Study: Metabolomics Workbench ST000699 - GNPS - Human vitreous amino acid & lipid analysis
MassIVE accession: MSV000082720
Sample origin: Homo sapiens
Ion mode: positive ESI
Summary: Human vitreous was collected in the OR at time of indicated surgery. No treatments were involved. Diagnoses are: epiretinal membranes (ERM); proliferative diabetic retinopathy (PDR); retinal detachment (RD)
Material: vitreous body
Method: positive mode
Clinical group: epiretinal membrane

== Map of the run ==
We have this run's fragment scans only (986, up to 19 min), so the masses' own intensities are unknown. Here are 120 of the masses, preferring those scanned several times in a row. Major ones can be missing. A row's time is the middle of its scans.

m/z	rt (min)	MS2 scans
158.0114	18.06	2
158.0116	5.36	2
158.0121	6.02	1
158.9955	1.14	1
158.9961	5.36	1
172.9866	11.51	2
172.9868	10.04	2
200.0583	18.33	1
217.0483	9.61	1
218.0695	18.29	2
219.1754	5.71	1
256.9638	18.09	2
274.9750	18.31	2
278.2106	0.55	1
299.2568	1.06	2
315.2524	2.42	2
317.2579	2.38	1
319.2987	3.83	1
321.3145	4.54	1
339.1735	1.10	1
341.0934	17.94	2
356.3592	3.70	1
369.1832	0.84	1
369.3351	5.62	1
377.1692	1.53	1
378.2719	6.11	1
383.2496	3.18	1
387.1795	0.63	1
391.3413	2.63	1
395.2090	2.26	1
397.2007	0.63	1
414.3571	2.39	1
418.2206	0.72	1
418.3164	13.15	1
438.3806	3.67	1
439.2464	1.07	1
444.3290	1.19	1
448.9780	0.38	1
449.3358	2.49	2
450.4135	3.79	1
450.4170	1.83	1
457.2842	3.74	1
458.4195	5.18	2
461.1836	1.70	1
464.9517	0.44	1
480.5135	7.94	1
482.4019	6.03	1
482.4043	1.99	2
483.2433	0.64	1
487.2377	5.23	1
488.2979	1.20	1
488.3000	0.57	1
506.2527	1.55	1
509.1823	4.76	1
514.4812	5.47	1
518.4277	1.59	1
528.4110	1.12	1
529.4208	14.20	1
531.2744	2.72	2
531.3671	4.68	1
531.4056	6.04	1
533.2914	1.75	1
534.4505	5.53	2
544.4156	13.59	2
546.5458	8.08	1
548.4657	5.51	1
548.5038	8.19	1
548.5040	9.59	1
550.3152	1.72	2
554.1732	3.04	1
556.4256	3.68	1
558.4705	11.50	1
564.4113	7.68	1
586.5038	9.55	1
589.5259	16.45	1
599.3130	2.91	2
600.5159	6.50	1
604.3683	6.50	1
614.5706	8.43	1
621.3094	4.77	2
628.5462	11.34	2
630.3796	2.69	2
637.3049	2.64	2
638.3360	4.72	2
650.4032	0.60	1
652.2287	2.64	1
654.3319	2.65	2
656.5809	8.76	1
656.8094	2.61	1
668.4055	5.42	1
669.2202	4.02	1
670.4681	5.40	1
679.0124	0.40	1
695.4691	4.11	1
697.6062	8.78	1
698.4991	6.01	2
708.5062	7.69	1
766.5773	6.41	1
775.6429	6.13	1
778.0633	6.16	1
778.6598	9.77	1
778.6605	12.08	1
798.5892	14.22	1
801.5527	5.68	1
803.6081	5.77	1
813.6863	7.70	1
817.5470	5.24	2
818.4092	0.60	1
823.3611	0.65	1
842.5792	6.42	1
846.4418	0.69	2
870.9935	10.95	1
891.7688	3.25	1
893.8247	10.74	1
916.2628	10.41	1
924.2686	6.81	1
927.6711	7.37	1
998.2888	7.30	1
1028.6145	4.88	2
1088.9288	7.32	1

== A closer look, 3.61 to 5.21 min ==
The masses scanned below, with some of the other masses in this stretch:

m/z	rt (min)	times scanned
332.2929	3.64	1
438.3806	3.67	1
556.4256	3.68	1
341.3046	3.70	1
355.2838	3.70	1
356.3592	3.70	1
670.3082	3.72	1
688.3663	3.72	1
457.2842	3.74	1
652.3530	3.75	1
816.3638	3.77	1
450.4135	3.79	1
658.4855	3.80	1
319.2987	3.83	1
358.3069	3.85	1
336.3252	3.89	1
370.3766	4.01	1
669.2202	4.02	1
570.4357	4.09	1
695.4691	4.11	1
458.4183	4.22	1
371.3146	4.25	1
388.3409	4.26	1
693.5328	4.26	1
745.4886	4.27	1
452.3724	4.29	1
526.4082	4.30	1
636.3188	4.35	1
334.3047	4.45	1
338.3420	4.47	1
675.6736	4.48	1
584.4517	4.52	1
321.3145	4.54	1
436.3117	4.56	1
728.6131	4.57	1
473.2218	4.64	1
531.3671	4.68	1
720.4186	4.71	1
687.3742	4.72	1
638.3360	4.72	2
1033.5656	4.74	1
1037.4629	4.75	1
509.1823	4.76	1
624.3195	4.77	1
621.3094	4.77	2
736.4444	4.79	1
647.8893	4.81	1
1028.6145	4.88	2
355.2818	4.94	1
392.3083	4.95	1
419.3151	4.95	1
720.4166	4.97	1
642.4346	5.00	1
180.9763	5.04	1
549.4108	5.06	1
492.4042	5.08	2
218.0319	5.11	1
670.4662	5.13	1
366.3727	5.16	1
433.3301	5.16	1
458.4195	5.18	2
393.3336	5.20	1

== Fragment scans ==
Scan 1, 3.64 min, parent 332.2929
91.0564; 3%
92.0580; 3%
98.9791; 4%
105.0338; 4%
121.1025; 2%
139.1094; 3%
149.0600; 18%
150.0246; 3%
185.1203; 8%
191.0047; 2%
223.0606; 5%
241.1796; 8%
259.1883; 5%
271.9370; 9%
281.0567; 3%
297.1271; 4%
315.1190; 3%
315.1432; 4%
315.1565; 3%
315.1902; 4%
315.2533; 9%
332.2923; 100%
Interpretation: Best ion formula, uncertain: C20H39NNaO+. This ion alone may not settle the call.

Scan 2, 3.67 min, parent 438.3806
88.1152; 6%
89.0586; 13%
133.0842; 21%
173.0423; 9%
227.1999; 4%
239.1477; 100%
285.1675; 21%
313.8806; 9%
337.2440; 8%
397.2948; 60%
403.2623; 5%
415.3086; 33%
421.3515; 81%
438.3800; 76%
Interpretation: Ion C23H52NO6+, likely [M+NH4]+ of C23H48O6; structure open. Likely class: Organooxygen compounds.
Candidates for C23H48O6 [M+NH4]+, with the chance of each: 2-[2-[2-[2-(2-tridecoxyethoxy)ethoxy]ethoxy]ethoxy]ethanol, CCCCCCCCCCCCCOCCOCCOCCOCCOCCO 14%; not listed 86%
Assigned peaks: m/z 227.1999 C14H27O2+; m/z 239.1477 C10H23O6+ loss of C13H29N; m/z 421.3515 C23H49O6+ loss of NH3; m/z 438.3800 C23H52NO6+ precursor

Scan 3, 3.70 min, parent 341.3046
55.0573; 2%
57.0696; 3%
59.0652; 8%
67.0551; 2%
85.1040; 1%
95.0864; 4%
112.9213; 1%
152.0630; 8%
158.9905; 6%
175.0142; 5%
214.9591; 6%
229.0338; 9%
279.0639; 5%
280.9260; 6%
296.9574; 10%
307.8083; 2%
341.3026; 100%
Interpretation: Best ion formula, uncertain: C21H41O3+. This ion alone may not settle the call.

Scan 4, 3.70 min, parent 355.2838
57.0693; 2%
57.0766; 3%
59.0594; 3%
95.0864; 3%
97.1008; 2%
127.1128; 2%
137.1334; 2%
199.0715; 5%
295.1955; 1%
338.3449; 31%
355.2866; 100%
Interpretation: Best ion formula, uncertain: C21H39O4+. This scan alone may not settle the call.

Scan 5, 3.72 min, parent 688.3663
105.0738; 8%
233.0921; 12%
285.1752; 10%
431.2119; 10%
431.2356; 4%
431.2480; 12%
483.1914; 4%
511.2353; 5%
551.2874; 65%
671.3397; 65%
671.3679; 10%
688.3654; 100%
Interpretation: Mass differences fit NH3 to 671.3397. Formula candidates: C32H59NNaO11S+ 0.33.

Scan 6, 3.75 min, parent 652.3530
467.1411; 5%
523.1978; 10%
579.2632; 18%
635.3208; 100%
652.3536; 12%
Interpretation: Best ion formula, uncertain: C34H56NO7P2+.

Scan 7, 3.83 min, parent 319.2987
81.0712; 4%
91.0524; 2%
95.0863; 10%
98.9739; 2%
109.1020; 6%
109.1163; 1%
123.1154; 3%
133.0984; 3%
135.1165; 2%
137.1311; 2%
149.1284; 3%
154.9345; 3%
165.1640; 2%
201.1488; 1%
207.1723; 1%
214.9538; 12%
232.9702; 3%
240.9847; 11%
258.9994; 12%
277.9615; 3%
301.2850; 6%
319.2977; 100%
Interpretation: Best ion formula, uncertain: C22H39O+. This scan alone may not settle the call.

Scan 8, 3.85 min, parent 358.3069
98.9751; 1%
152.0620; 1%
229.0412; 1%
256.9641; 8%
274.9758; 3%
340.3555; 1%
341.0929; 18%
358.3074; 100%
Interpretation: Best ion formula, uncertain: C22H41NNaO+. This ion alone may not settle the call.

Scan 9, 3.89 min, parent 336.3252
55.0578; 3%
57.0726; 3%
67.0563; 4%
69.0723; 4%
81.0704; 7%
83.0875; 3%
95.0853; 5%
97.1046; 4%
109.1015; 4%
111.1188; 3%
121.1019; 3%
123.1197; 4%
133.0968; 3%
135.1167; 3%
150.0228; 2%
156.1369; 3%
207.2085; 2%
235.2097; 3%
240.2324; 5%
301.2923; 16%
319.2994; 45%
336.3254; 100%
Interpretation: Ion C22H42NO+, likely [M+H]+ of C22H41NO; structure open.
Assigned peaks: m/z 81.0704 C6H9+; m/z 95.0853 C7H11+; m/z 109.1015 C8H13+; m/z 121.1019 C9H13+; m/z 135.1167 C10H15+; m/z 240.2324 C15H30NO+ loss of C7H12; m/z 319.2994 C22H39O+ loss of NH3; m/z 336.3254 C22H42NO+ precursor

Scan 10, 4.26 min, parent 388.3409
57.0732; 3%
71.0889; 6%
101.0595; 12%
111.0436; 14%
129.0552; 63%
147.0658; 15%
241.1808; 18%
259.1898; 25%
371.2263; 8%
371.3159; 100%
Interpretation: Likely Di(2-ethylhexyl) adipate, CCCCC(CC)COC(=O)CCCCC(=O)OCC(CC)CCCC or a close isomer (C22H42O4, [M+NH4]+). Likely class: Fatty Acyls.
Candidates for C22H42O4 [M+NH4]+, with the chance of each: Di(2-ethylhexyl) adipate, CCCCC(CC)COC(=O)CCCCC(=O)OCC(CC)CCCC 42%; Dioctyl adipate, CCCCCCCCOC(=O)CCCCC(=O)OCCCCCCCC 7%; not listed 51%
Assigned peaks: m/z 101.0595 C5H9O2+; m/z 111.0436 C6H7O2+; m/z 129.0552 C6H9O3+; m/z 147.0658 C6H11O4+; m/z 259.1898 C14H27O4+ loss of C8H19N; m/z 371.3159 C22H43O4+ loss of NH3

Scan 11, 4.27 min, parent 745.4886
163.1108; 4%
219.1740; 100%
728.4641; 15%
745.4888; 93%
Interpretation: [M+NH4]+ of C44H61N3O6; best candidate, uncertain: CC(C)(C)c1cc(Cn2c(=O)n(Cc3cc(C(C)(C)C)c(O)c(C(C)(C)C)c3)c(=O)n(Cc3cc(C(C)(C)C)c(O)c(C(C)(C)C)c3)c2=O)ccc1O. Likely class: Benzene and substituted derivatives.
Candidates for C44H61N3O6 [M+NH4]+, with the chance of each: CC(C)(C)c1cc(Cn2c(=O)n(Cc3cc(C(C)(C)C)c(O)c(C(C)(C)C)c3)c(=O)n(Cc3cc(C(C)(C)C)c(O)c(C(C)(C)C)c3)c2=O)ccc1O 67%; not listed 33%
Assigned peaks: m/z 219.1740 C15H23O+; m/z 728.4641 C44H62N3O6+ loss of NH3; m/z 745.4888 C44H65N4O6+ precursor

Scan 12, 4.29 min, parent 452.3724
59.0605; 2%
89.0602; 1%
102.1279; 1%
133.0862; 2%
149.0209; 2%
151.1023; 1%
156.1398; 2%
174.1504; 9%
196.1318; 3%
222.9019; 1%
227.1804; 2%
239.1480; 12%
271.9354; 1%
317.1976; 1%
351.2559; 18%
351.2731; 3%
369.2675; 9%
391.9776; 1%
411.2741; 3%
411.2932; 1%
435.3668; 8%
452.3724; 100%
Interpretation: Best ion formula, uncertain: C25H51NNaO4+. This ion alone may not settle the call.

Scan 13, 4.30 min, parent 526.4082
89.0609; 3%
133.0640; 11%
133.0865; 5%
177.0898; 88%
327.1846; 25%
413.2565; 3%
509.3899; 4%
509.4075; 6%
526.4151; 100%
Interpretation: Small ions: 133.0865 C6H13O3+. Formula candidates: C30H56NO6+ 0.25.

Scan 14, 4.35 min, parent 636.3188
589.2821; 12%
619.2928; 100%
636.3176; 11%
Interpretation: Mass differences fit NH3 to 619.2928. Formula candidates: C33H50NO9S+ 0.31.

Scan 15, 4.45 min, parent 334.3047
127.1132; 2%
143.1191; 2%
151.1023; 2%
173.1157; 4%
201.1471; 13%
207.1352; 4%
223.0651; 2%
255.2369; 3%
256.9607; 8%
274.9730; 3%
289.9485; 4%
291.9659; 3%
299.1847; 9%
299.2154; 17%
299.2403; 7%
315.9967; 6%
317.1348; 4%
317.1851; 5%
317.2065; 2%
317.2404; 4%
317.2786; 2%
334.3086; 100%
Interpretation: Mass differences fit NH3 to 317.2786.

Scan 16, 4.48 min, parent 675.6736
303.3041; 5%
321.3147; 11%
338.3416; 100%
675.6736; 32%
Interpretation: The ion is C44H87N2O2+. Likely class: Fatty Acyls.
Assigned peaks: m/z 303.3041 C22H39+; m/z 321.3147 C22H41O+; m/z 338.3416 C22H44NO+; m/z 675.6736 C44H87N2O2+ precursor

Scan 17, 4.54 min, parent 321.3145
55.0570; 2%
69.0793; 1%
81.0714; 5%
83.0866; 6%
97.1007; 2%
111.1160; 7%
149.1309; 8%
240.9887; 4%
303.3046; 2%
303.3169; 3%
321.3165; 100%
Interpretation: Best ion formula, uncertain: C22H41O+. This scan alone may not settle the call.

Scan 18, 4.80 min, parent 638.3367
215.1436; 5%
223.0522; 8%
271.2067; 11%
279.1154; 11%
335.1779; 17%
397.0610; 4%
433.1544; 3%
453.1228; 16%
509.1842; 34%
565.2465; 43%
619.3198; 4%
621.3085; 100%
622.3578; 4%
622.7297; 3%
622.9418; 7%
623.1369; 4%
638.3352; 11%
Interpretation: Best ion formula, uncertain: C33H54NO7P2+.
Candidates for C33H50O7P2 [M+NH4]+, with the chance of each: CC(C)(C)c1ccc(OP2OCC3(CO2)COP(=O)(Oc2ccc(C(C)(C)C)cc2C(C)(C)C)OC3)c(C(C)(C)C)c1 30%; not listed 70%
Assigned peaks: m/z 215.1436 C15H19O+; m/z 223.0522 C11H12O3P+; m/z 271.2067 C19H27O+; m/z 397.0610 C17H19O7P2+; m/z 453.1228 C21H27O7P2+ loss of C12H27N; m/z 509.1842 C25H35O7P2+ loss of C8H19N; m/z 565.2465 C29H43O7P2+ loss of C4H11N; m/z 621.3085 C33H51O7P2+ loss of NH3; m/z 638.3352 C33H54NO7P2+ precursor

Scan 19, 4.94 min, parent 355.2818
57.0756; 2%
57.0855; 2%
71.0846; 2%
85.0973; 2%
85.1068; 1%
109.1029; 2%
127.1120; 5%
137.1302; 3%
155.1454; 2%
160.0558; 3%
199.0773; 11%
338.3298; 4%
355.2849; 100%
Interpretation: Best ion formula, uncertain: C21H39O4+. May be an in-source fragment.

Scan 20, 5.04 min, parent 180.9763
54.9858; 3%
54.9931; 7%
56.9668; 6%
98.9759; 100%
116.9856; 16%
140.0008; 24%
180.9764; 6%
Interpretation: Reads as inorganic or metal-containing ion.

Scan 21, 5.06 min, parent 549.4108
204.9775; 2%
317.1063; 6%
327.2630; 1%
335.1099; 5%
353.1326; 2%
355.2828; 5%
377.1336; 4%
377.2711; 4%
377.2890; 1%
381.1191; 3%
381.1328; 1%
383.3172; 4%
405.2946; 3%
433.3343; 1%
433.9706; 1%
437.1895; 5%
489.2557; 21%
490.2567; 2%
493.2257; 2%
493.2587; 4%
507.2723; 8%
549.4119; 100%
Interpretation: The ion is C31H58NaO6+. This ion alone may not settle the call.

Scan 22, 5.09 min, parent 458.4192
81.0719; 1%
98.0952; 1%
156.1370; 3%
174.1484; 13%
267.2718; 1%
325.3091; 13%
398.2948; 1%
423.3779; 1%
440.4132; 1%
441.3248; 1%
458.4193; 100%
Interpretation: Ion C27H56NO4+, likely [M+H]+ of C27H55NO4; structure open. Likely class: Fatty Acyls. This scan alone may not settle the call.
Assigned peaks: m/z 174.1484 C9H20NO2+; m/z 325.3091 C21H41O2+ loss of C6H15NO2; m/z 440.4132 C27H54NO3+ loss of H2O; m/z 458.4193 C27H56NO4+ precursor

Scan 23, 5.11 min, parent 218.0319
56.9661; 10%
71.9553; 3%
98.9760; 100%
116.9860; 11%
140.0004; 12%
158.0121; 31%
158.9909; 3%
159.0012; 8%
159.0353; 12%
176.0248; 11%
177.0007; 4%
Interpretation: Likely calcium adduct ion: CaC6H12NO5+.

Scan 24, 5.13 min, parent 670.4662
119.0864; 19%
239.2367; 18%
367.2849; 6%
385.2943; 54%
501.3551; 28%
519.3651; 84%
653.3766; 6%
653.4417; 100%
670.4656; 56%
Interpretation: Best ion formula, uncertain: C40H64NO7+.
Assigned peaks: m/z 119.0864 C9H11+; m/z 239.2367 C16H31O+; m/z 367.2849 C22H39O4+; m/z 385.2943 C22H41O5+; m/z 501.3551 C31H49O5+ loss of C9H15NO2; m/z 519.3651 C31H51O6+ loss of C9H13NO; m/z 653.4417 C40H61O7+ loss of NH3; m/z 670.4656 C40H64NO7+ precursor

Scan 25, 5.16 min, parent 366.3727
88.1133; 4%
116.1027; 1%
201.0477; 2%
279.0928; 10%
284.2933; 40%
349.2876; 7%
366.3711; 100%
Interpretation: Ion C24H48NO+, likely [M+H]+ of C24H47NO; structure open.
Candidates for C24H47NO [M+H]+, with the chance of each: N-cyclohexyloctadecanamide, CCCCCCCCCCCCCCCCCC(=O)NC1CCCCC1 51%; amylamine-C19:1, CCCCCCCCC=CCCCCCCCCC(=O)NCCCCC 5%; not listed 44%
Assigned peaks: m/z 284.2933 C18H38NO+ loss of C6H10; m/z 366.3711 C24H48NO+ precursor

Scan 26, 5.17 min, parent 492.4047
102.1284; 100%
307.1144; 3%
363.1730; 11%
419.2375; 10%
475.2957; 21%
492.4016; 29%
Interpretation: Small ions: 102.1284 C6H16N+. Formula candidates: C30H54NO4+ 0.18.

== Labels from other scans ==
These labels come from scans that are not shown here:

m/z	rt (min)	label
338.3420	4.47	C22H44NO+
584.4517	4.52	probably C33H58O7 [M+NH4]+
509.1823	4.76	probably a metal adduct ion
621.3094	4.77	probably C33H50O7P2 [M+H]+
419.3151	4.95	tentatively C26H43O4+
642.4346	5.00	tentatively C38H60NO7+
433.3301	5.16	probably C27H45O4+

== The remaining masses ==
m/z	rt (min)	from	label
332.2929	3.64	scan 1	tentatively C20H39NNaO+
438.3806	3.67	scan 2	probably C23H48O6 [M+NH4]+
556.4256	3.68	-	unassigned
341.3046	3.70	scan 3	tentatively C21H41O3+
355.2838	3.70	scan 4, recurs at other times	tentatively C21H39O4+ (perhaps background, or a peak's tail)
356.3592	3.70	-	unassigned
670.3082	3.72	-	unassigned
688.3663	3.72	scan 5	unassigned
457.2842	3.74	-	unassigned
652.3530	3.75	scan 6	tentatively C34H56NO7P2+
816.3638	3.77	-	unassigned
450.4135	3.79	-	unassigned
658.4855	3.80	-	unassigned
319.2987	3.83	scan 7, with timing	probably [M+H-NH3]+ of the molecule that gives 336.3252 (C22H41NO)
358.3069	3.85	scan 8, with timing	probably [M+Na]+ of the molecule that gives 336.3252 (C22H41NO)
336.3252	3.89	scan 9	probably C22H41NO [M+H]+
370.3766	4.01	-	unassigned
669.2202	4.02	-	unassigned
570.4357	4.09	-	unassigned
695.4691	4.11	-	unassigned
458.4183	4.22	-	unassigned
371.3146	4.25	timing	probably [M+H]+ of the molecule that gives 388.3409 (likely Di(2-ethylhexyl) adipate or an isomer), usually a lab contaminant
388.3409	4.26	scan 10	likely Di(2-ethylhexyl) adipate or an isomer, C22H42O4 [M+NH4]+, usually a lab contaminant
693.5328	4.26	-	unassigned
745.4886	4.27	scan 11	tentatively CC(C)(C)c1cc(Cn2c(=O)n(Cc3cc(C(C)(C)C)c(O)c(C(C)(C)C)c3)c(=O)n(Cc3cc(C(C)(C)C)c(O)c(C(C)(C)C)c3)c2=O)ccc1O, C44H61N3O6 [M+NH4]+, usually a lab contaminant
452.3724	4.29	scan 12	tentatively C25H51NNaO4+
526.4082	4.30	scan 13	unassigned
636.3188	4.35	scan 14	unassigned
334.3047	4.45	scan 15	unassigned
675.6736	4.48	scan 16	C44H87N2O2+
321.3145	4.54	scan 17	tentatively C22H41O+
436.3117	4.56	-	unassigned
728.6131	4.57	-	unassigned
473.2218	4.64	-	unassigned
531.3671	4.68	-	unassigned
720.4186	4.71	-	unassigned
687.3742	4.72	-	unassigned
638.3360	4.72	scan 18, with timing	probably [M+NH4]+ of the molecule that gives 621.3094 (C33H50O7P2)
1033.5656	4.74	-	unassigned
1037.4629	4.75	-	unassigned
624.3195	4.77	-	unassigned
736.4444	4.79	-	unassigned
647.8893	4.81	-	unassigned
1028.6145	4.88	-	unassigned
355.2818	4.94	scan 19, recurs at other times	tentatively C21H39O4+ (perhaps background, or a peak's tail)
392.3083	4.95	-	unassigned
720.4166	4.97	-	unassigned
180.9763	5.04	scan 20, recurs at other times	probably an inorganic or metal-containing ion (perhaps background, or a peak's tail)
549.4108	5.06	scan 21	probably C31H58NaO6+
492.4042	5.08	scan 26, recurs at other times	unassigned (perhaps background, or a peak's tail)
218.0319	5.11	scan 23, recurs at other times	probably a calcium adduct ion (perhaps background, or a peak's tail)
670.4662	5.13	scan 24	tentatively C40H64NO7+
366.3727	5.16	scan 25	probably C24H47NO [M+H]+
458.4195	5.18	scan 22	probably C27H55NO4 [M+H]+
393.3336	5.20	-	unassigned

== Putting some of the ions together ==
- At 3.89 min, 3 masses probably come from one molecule, C22H41NO: 336.3252 [M+H]+, 358.3069 [M+Na]+ and 319.2987 [M+H-NH3]+.
- At 4.26 min, 2 masses probably come from one molecule, likely Di(2-ethylhexyl) adipate or an isomer (C22H42O4), usually a lab contaminant: 388.3409 [M+NH4]+ and 371.3146 [M+H]+.
- At 4.77 min, 2 masses probably come from one molecule, C33H50O7P2: 621.3094 [M+H]+ and 638.3360 [M+NH4]+.